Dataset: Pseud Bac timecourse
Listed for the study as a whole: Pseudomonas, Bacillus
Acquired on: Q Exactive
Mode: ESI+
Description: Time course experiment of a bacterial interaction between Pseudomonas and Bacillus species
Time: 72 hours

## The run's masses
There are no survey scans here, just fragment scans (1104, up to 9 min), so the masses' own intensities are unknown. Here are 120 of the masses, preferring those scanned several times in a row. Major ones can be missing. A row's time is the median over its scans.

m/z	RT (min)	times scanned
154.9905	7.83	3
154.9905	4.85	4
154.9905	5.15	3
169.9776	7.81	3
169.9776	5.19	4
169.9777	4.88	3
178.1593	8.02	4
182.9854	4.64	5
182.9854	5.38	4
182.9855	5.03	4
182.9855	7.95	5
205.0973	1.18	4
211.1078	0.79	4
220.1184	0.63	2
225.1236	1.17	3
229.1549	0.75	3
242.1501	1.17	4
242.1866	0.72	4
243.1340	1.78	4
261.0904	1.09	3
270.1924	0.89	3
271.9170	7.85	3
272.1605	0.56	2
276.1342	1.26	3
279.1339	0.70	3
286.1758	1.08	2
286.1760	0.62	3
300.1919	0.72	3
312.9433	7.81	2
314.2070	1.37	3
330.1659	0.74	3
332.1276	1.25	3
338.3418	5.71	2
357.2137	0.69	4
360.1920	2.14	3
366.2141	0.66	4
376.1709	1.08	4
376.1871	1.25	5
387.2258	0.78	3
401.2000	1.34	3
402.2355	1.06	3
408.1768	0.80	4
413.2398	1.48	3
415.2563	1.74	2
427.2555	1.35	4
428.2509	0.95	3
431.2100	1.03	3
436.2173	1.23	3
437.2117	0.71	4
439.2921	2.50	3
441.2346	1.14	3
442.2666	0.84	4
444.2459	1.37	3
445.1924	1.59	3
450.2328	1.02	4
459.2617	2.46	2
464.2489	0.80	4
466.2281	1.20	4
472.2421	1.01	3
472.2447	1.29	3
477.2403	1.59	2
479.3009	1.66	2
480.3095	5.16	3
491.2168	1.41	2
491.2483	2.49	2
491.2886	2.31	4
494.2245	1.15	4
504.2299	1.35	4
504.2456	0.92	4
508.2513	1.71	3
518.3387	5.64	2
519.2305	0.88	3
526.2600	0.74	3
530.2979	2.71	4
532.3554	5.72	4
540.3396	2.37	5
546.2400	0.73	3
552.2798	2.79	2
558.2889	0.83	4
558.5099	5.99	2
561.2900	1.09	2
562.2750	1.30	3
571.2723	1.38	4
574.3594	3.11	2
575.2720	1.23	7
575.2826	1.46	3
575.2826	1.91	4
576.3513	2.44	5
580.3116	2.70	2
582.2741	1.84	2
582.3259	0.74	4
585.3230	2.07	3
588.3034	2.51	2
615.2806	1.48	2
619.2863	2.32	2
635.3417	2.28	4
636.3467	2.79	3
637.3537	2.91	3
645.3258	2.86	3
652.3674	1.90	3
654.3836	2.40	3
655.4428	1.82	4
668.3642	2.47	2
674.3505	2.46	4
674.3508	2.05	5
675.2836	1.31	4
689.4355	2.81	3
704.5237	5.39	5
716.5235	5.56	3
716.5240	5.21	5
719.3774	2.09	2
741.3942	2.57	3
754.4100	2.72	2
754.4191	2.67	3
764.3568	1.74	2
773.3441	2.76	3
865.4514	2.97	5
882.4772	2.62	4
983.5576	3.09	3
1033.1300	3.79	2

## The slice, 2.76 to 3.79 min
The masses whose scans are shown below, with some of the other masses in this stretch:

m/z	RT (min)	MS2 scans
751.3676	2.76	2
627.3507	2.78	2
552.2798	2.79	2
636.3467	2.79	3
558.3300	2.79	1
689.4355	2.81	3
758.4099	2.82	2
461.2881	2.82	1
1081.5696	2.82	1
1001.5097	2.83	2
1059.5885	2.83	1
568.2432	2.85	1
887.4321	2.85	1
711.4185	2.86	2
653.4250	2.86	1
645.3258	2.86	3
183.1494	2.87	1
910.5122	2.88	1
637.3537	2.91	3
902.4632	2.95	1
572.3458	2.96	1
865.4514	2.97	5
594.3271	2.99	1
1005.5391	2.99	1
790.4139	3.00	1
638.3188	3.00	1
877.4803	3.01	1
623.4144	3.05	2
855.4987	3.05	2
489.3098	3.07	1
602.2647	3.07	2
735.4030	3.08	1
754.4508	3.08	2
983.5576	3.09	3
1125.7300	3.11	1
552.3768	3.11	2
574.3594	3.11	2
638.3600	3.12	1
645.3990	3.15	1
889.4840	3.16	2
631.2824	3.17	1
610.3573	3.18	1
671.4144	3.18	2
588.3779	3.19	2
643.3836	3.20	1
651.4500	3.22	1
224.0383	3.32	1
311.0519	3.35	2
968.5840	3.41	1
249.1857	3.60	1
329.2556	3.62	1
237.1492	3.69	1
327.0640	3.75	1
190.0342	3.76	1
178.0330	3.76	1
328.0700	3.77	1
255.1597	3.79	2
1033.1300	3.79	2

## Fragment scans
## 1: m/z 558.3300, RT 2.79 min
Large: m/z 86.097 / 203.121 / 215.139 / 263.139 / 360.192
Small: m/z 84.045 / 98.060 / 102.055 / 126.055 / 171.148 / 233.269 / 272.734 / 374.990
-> Likely CC(C)C(N)C(=O)NC(C(=O)N1CCCC1C(=O)N1CCCC1C(=O)NC(Cc1ccccc1)C(=O)O)C(C)C or a close isomer (C29H43N5O6, [M+H]+). A better scan would help confirm this.
Peaks: 84.045 = C4H6NO+ | 86.097 = C5H12N+ | 98.060 = C5H8NO+ | 102.055 = C4H8NO2+ | 126.055 = C6H8NO2+ | 215.139 = C10H19N2O3+ | 263.139 = C14H19N2O3+ | 360.192 = C19H26N3O4+

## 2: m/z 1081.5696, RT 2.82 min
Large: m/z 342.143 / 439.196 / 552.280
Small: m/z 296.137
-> Tentative composition C54H78N10NaO12+. Some main peaks are unassigned, so the spectrum may be mixed.

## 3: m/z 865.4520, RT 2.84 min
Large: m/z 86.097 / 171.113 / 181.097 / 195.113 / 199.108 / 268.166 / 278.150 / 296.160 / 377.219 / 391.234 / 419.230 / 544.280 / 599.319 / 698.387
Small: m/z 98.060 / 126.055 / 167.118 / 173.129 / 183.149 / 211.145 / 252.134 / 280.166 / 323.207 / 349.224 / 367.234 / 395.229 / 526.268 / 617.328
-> Small ions: 173.129 C8H17N2O2+, 171.113 C8H15N2O2+, 167.118 C9H15N2O+, 126.055 C6H8NO2+, 98.060 C5H8NO+, 86.097 C5H12N+. Possible markers: 86.097 (leucine or isoleucine immonium).

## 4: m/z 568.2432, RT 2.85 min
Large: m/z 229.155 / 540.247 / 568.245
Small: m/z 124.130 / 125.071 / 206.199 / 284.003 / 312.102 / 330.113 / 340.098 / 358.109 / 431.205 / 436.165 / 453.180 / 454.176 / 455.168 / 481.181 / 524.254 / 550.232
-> Mass differences fit H2O to 550.232, CO to 540.247, CO2 to 524.254. Small ions: 125.071 C6H9N2O+. Tentative formulas, best first: C33H34N3O6+ 0.09; C31H33F3N3O4+ 0.08.

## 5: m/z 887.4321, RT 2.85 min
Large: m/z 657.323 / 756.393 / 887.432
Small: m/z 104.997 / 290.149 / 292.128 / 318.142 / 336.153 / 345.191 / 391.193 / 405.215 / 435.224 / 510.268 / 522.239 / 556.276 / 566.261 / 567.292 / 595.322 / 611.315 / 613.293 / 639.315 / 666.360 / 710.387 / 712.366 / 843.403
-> Tentative composition C42H63N8O11S+. This ion alone may not settle the call.
Peaks: 336.153 = C20H22N3S+ | 843.403 = C40H59N8O10S+ | 887.432 = C42H63N8O11S+ precursor

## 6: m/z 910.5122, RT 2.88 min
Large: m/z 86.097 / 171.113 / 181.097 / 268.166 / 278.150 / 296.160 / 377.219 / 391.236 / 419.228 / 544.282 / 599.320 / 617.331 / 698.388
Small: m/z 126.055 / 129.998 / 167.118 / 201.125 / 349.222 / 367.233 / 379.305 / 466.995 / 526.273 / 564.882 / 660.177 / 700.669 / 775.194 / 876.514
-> Small ions: 171.113 C8H15N2O2+, 167.118 C9H15N2O+, 126.055 C6H8NO2+, 86.097 C5H12N+. Possible markers: 86.097 (leucine or isoleucine immonium).

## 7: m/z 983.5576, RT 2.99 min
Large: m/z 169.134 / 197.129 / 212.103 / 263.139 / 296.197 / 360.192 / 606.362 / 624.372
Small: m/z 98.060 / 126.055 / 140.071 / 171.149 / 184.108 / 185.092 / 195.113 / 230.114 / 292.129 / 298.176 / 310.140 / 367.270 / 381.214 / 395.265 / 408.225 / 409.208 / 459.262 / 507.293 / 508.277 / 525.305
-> Likely formula C48H74N10O12 ([M+H]+, ion C48H75N10O12+). Class: Polypeptides.
Peaks: 126.055 = C6H8NO2+ | 140.071 = C7H10NO2+ | 169.134 = C9H17N2O+ | 184.108 = C8H14N3O2+ | 185.092 = C8H13N2O3+ | 195.113 = C10H15N2O2+ | 197.129 = C10H17N2O2+ | 212.103 = C9H14N3O3+ | 263.139 = C14H19N2O3+ | 292.129 = C14H18N3O4+ | 296.197 = C15H26N3O3+ | 310.140 = C14H20N3O5+

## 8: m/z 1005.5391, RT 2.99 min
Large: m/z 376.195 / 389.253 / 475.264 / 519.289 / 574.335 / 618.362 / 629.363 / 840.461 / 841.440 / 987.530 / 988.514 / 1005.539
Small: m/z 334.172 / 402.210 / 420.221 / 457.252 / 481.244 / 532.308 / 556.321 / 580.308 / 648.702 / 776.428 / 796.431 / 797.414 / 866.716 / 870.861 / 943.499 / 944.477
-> Tentative composition C48H74N10NaO12+.
Peaks: 944.477 = C47H67N7NaO12+ | 987.530 = C48H72N10NaO11+ | 988.514 = C48H71N9NaO12+ | 1005.539 = C48H74N10NaO12+ precursor

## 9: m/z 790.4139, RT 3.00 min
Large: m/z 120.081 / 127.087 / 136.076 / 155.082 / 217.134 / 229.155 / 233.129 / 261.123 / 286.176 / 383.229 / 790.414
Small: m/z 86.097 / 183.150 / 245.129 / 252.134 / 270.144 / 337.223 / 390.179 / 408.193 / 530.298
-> Likely CCC(C)C(NC(=O)C1CCCN1C(=O)CNC(=O)C1CCCN1C(=O)C(Cc1ccccc1)NC(=O)C1CCCN1C(=O)C(N)Cc1ccc(O)cc1)C(=O)O or a close isomer (C41H55N7O9, [M+H]+).
Peaks: 120.081 = C8H10N+ | 127.087 = C6H11N2O+ | 136.076 = C8H10NO+ | 155.082 = C7H11N2O2+ | 183.150 = C10H19N2O+ | 217.134 = C13H17N2O+ | 229.155 = C11H21N2O3+ | 233.129 = C13H17N2O2+ | 245.129 = C14H17N2O2+ | 261.123 = C14H17N2O3+ | 270.144 = C12H20N3O4+ | 286.176 = C13H24N3O4+ | 530.298 = C27H40N5O6+ | 790.414 = C41H56N7O9+ precursor

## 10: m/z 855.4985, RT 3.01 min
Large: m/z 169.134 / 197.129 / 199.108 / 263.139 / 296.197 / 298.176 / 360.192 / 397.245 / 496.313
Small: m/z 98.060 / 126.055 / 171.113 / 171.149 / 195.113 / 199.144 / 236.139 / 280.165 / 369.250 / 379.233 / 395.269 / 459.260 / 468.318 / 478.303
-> Tentatively CC(C)C(NC(=O)C(NC(=O)C1CCCN1C(=O)C(N)C(C)O)C(C)C)C(=O)NC(C(=O)N1CCCC1C(=O)N1CCCC1C(=O)NC(Cc1ccccc1)C(=O)O)C(C)C or a related isomer (C43H66N8O10, [M+H]+). Class: Polypeptides.
Peaks: 126.055 = C6H8NO2+ | 169.134 = C9H17N2O+ | 171.113 = C8H15N2O2+ | 197.129 = C10H17N2O2+ | 199.108 = C9H15N2O3+ | 263.139 = C14H19N2O3+ | 280.165 = C14H22N3O3+ | 296.197 = C15H26N3O3+ | 298.176 = C14H24N3O4+

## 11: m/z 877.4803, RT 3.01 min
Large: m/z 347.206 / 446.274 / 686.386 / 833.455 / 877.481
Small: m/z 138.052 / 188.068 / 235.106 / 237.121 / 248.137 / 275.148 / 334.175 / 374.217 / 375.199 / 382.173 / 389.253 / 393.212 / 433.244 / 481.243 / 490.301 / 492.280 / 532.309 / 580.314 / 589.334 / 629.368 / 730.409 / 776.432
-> Comes out with scan 10, and the two masses fit one molecule, C43H66N8O10, as [M+H]+ there and [M+Na]+ here. The ion is then C43H66N8NaO10+.
Peaks: 248.137 = C11H19N3NaO2+ | 877.481 = C43H66N8NaO10+ precursor
Ranked candidates for C43H66N8O10 [M+Na]+: CC(C)C(NC(=O)C(NC(=O)C1CCCN1C(=O)C(N)C(C)O)C(C)C)C(=O)NC(C(=O)N1CCCC1C(=O)N1CCCC1C(=O)NC(Cc1ccccc1)C(=O)O)C(C)C, p=48% | not listed, p=52%

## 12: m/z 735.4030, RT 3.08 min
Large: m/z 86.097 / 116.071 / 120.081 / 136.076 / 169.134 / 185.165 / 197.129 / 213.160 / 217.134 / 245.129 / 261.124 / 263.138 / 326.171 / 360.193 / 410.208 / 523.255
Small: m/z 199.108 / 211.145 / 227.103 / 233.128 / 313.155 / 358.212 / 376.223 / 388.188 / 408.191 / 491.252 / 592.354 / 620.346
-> Small ions: 169.134 C9H17N2O+, 136.076 C8H10NO+, 120.081 C8H10N+, 116.071 C5H10NO2+, 86.097 C5H12N+. Possible markers: 136.076 (tyrosine immonium), 120.081 (phenylalanine immonium).

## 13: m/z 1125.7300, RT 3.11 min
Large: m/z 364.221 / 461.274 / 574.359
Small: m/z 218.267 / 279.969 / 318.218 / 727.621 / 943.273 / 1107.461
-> The ion is C56H98N10NaO12+. This ion alone may not settle the call. Some main peaks are unassigned, so the spectrum may be mixed.

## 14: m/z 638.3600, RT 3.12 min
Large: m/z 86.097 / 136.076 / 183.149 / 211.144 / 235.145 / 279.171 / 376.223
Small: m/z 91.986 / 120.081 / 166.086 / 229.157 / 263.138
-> Likely formula C34H47N5O7 ([M+H]+, ion C34H48N5O7+).
Peaks: 86.097 = C5H12N+ | 136.076 = C8H10NO+ | 166.086 = C9H12NO2+ | 183.149 = C10H19N2O+ | 211.144 = C11H19N2O2+ | 235.145 = C13H19N2O2+ | 279.171 = C15H23N2O3+ | 376.223 = C20H30N3O4+
Ranked candidates for C34H47N5O7 [M+H]+: CC(C)CC(NC(=O)C1CCCN1C(=O)C(NC(=O)C(N)Cc1ccc(O)cc1)C(C)C)C(=O)NC(Cc1ccccc1)C(=O)O (in silico), p=8% | CCC(C)C(NC(=O)C1CCCN1C(=O)C(NC(=O)C(N)Cc1ccc(O)cc1)C(C)C)C(=O)NC(Cc1ccccc1)C(=O)O (in silico), p=5% | not listed, p=87%

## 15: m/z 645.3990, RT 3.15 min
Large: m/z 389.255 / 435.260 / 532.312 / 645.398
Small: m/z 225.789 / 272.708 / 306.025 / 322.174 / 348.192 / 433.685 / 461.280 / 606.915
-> Tentative composition C33H53N6O7+. This ion alone may not settle the call.
Peaks: 348.192 = C18H26N3O4+ | 435.260 = C22H35N4O5+ | 532.312 = C27H42N5O6+ | 645.398 = C33H53N6O7+ precursor

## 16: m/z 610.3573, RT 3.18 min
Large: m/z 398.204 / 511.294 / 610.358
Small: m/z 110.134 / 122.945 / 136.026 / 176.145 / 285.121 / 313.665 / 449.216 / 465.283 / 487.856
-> Tentative composition C31H49N5NaO6+.
Peaks: 285.121 = C14H18N2NaO3+ | 449.216 = C23H30N4NaO4+ | 465.283 = C25H38N4NaO3+ | 610.358 = C31H49N5NaO6+ precursor

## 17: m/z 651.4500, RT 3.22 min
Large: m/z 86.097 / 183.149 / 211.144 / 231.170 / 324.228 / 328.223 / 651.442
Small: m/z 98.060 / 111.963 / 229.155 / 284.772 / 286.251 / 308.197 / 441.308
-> Small ions: 86.097 C5H12N+. Possible markers: 86.097 (leucine or isoleucine immonium). Tentative formulas, best first: C36H64N2O6P+ 0.11.

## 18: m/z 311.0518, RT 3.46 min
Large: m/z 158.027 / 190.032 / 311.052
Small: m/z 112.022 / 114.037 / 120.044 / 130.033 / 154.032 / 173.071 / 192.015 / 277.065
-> [M+H]+ of C13H14N2O3S2, probably O=C(O)C1CSC(C2CSC(c3ccccc3O)=N2)N1.
Peaks: 112.022 = C5H6NS+ | 114.037 = C5H8NS+ | 154.032 = C7H8NOS+ | 158.027 = C6H8NO2S+ | 173.071 = C10H9N2O+ | 190.032 = C10H8NOS+ | 277.065 = C13H13N2O3S+ | 311.052 = C13H15N2O3S2+ precursor
Ranked candidates for C13H14N2O3S2 [M+H]+: O=C(O)C1CSC(C2CSC(c3ccccc3O)=N2)N1, p=76% | not listed, p=24%

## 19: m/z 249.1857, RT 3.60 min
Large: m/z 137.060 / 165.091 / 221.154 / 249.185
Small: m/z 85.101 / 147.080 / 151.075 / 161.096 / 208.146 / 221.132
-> Likely formula C16H24O2 ([M+H]+, ion C16H25O2+).
Peaks: 85.101 = C6H13+ | 137.060 = C8H9O2+ | 151.075 = C9H11O2+ | 165.091 = C10H13O2+ | 221.154 = C14H21O2+ | 249.185 = C16H25O2+ precursor
Ranked candidates for C16H24O2 [M+H]+: 2-hexyl-6-methoxy-4-prop-2-enylphenol, C=CCc1cc(CCCCCC)c(O)c(OC)c1, p=28% | 3-hexyl-2-methoxy-4-prop-2-enylphenol, C=CCc1ccc(O)c(OC)c1CCCCCC, p=4% | not listed, p=68%

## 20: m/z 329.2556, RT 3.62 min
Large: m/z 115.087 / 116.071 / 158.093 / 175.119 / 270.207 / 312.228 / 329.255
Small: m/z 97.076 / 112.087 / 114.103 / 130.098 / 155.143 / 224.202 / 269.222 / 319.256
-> [M+H]+ of C10:0 N-Acyl Arginine (C16H32N4O3); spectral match. CCCCCCCCCC(=O)NC(CCCN=C(N)N)C(=O)O.
Peaks: 97.076 = C5H9N2+ | 112.087 = C5H10N3+ | 114.103 = C5H12N3+ | 115.087 = C5H11N2O+ | 116.071 = C5H10NO2+ | 130.098 = C5H12N3O+ | 155.143 = C10H19O+ | 158.093 = C6H12N3O2+ | 175.119 = C6H15N4O2+ | 269.222 = C15H29N2O2+ | 270.207 = C15H28NO3+ | 312.228 = C16H30N3O3+ | 329.255 = C16H33N4O3+ precursor

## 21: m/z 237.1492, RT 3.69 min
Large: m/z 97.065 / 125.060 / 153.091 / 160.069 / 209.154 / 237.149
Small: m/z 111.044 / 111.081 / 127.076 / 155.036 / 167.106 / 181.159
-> The ion is C14H21O3+.
Peaks: 97.065 = C6H9O+ | 111.044 = C6H7O2+ | 125.060 = C7H9O2+ | 153.091 = C9H13O2+ | 167.106 = C10H15O2+ | 181.159 = C12H21O+ | 209.154 = C13H21O2+ | 237.149 = C14H21O3+ precursor

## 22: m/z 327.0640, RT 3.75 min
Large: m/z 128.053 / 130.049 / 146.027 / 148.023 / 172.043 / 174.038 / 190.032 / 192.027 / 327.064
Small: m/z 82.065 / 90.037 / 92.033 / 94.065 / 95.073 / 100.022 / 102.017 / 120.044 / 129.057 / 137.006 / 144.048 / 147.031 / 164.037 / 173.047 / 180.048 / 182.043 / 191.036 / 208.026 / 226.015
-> Small ions: 94.065 C6H8N+, 82.065 C5H8N+.

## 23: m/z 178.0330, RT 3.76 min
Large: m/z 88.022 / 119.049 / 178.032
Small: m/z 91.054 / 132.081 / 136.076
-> Tentative composition C9H8NOS+.
Peaks: 91.054 = C7H7+ | 119.049 = C8H7O+ | 178.032 = C9H8NOS+ precursor

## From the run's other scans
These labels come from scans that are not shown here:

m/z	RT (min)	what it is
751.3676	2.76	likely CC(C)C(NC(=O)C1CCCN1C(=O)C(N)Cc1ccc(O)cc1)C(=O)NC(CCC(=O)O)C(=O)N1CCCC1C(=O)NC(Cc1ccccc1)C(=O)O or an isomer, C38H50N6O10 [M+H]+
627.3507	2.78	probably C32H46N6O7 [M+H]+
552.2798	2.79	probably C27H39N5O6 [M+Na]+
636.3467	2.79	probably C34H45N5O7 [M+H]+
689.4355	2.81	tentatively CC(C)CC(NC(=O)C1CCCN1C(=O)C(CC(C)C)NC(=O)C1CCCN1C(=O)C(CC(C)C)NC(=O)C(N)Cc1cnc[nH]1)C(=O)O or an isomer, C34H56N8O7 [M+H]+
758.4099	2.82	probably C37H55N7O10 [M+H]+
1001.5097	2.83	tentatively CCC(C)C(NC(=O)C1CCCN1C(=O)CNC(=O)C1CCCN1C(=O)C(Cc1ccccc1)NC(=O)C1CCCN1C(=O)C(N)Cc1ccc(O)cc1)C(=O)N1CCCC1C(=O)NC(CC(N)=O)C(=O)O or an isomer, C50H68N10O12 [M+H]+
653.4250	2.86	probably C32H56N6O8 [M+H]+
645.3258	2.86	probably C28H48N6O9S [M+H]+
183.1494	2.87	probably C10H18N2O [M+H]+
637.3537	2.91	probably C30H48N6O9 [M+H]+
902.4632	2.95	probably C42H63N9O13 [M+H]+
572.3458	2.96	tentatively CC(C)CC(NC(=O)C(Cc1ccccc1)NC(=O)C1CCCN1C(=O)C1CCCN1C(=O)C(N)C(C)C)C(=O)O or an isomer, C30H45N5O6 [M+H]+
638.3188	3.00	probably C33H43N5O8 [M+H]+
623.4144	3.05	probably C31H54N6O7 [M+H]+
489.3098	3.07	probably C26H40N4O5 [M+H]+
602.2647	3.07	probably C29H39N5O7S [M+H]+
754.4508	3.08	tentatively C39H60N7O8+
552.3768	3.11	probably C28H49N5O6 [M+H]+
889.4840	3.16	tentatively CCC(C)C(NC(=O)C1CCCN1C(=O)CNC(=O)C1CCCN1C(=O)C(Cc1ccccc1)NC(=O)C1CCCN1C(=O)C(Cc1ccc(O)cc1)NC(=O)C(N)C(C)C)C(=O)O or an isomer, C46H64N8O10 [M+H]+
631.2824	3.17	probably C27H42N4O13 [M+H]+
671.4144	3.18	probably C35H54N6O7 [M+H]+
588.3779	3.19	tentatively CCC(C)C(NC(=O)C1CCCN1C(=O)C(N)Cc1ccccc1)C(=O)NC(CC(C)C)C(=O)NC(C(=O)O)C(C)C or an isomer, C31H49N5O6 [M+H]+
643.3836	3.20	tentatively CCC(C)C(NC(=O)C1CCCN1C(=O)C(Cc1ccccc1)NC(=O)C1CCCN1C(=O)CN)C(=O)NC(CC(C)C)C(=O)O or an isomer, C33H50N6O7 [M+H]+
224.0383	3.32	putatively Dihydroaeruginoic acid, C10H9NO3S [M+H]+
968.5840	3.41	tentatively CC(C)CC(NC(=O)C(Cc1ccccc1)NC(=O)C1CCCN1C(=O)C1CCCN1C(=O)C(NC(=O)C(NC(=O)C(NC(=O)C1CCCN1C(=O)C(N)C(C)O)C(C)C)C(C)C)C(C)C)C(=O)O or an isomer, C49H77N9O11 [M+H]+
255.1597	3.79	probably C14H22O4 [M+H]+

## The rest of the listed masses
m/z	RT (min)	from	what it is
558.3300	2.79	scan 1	likely CC(C)C(N)C(=O)NC(C(=O)N1CCCC1C(=O)N1CCCC1C(=O)NC(Cc1ccccc1)C(=O)O)C(C)C or an isomer, C29H43N5O6 [M+H]+
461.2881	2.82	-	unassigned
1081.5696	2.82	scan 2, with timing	probably [2M+Na]+ of the molecule that gives 552.2798 (C27H39N5O6)
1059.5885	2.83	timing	probably [2M+H]+ of the molecule that gives 552.2798 (C27H39N5O6)
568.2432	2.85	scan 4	unassigned
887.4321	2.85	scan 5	tentatively C42H63N8O11S+
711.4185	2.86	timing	probably [M+Na]+ of the molecule that gives 689.4355 (C34H56N8O7)
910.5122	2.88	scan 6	unassigned
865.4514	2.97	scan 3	unassigned
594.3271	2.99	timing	probably [M+Na]+ of the molecule that gives 572.3458 (C30H45N5O6)
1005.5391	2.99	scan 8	tentatively C48H74N10NaO12+
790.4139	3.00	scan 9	likely CCC(C)C(NC(=O)C1CCCN1C(=O)CNC(=O)C1CCCN1C(=O)C(Cc1ccccc1)NC(=O)C1CCCN1C(=O)C(N)Cc1ccc(O)cc1)C(=O)O or an isomer, C41H55N7O9 [M+H]+
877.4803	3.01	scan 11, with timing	probably [M+Na]+ of the molecule that gives 855.4987 (C43H66N8O10)
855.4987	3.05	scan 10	tentatively CC(C)C(NC(=O)C(NC(=O)C1CCCN1C(=O)C(N)C(C)O)C(C)C)C(=O)NC(C(=O)N1CCCC1C(=O)N1CCCC1C(=O)NC(Cc1ccccc1)C(=O)O)C(C)C or an isomer, C43H66N8O10 [M+H]+
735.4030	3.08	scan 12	unassigned
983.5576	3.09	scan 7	probably C48H74N10O12 [M+H]+
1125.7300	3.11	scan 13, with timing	probably [2M+Na]+ of the molecule that gives 552.3768 (C28H49N5O6)
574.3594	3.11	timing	probably [M+Na]+ of the molecule that gives 552.3768 (C28H49N5O6)
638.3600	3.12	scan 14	probably C34H47N5O7 [M+H]+
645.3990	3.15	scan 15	tentatively C33H53N6O7+
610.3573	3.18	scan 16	tentatively C31H49N5NaO6+
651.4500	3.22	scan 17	unassigned
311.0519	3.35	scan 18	likely O=C(O)C1CSC(C2CSC(c3ccccc3O)=N2)N1, C13H14N2O3S2 [M+H]+
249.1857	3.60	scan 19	probably C16H24O2 [M+H]+
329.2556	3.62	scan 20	putatively C10:0 N-Acyl Arginine, C16H32N4O3 [M+H]+
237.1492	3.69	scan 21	C14H21O3+
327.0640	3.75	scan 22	unassigned
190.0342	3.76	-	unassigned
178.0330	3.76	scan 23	tentatively C9H8NOS+
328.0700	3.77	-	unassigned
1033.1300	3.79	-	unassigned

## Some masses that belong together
- At 2.79 min, 3 masses probably come from one molecule, C27H39N5O6: 552.2798 [M+Na]+, 1059.5885 [2M+H]+ and 1081.5696 [2M+Na]+.
- At 2.81 min, 2 masses probably come from one molecule, tentatively CC(C)CC(NC(=O)C1CCCN1C(=O)C(CC(C)C)NC(=O)C1CCCN1C(=O)C(CC(C)C)NC(=O)C(N)Cc1cnc[nH]1)C(=O)O or an isomer (C34H56N8O7): 689.4355 [M+H]+ and 711.4185 [M+Na]+.
- At 2.96 min, 2 masses probably come from one molecule, tentatively CC(C)CC(NC(=O)C(Cc1ccccc1)NC(=O)C1CCCN1C(=O)C1CCCN1C(=O)C(N)C(C)C)C(=O)O or an isomer (C30H45N5O6): 572.3458 [M+H]+ and 594.3271 [M+Na]+.
- At 3.05 min, 2 masses probably come from one molecule, tentatively CC(C)C(NC(=O)C(NC(=O)C1CCCN1C(=O)C(N)C(C)O)C(C)C)C(=O)NC(C(=O)N1CCCC1C(=O)N1CCCC1C(=O)NC(Cc1ccccc1)C(=O)O)C(C)C or an isomer (C43H66N8O10): 855.4987 [M+H]+ and 877.4803 [M+Na]+.
- At 3.11 min, 3 masses probably come from one molecule, C28H49N5O6: 552.3768 [M+H]+, 574.3594 [M+Na]+ and 1125.7300 [2M+Na]+.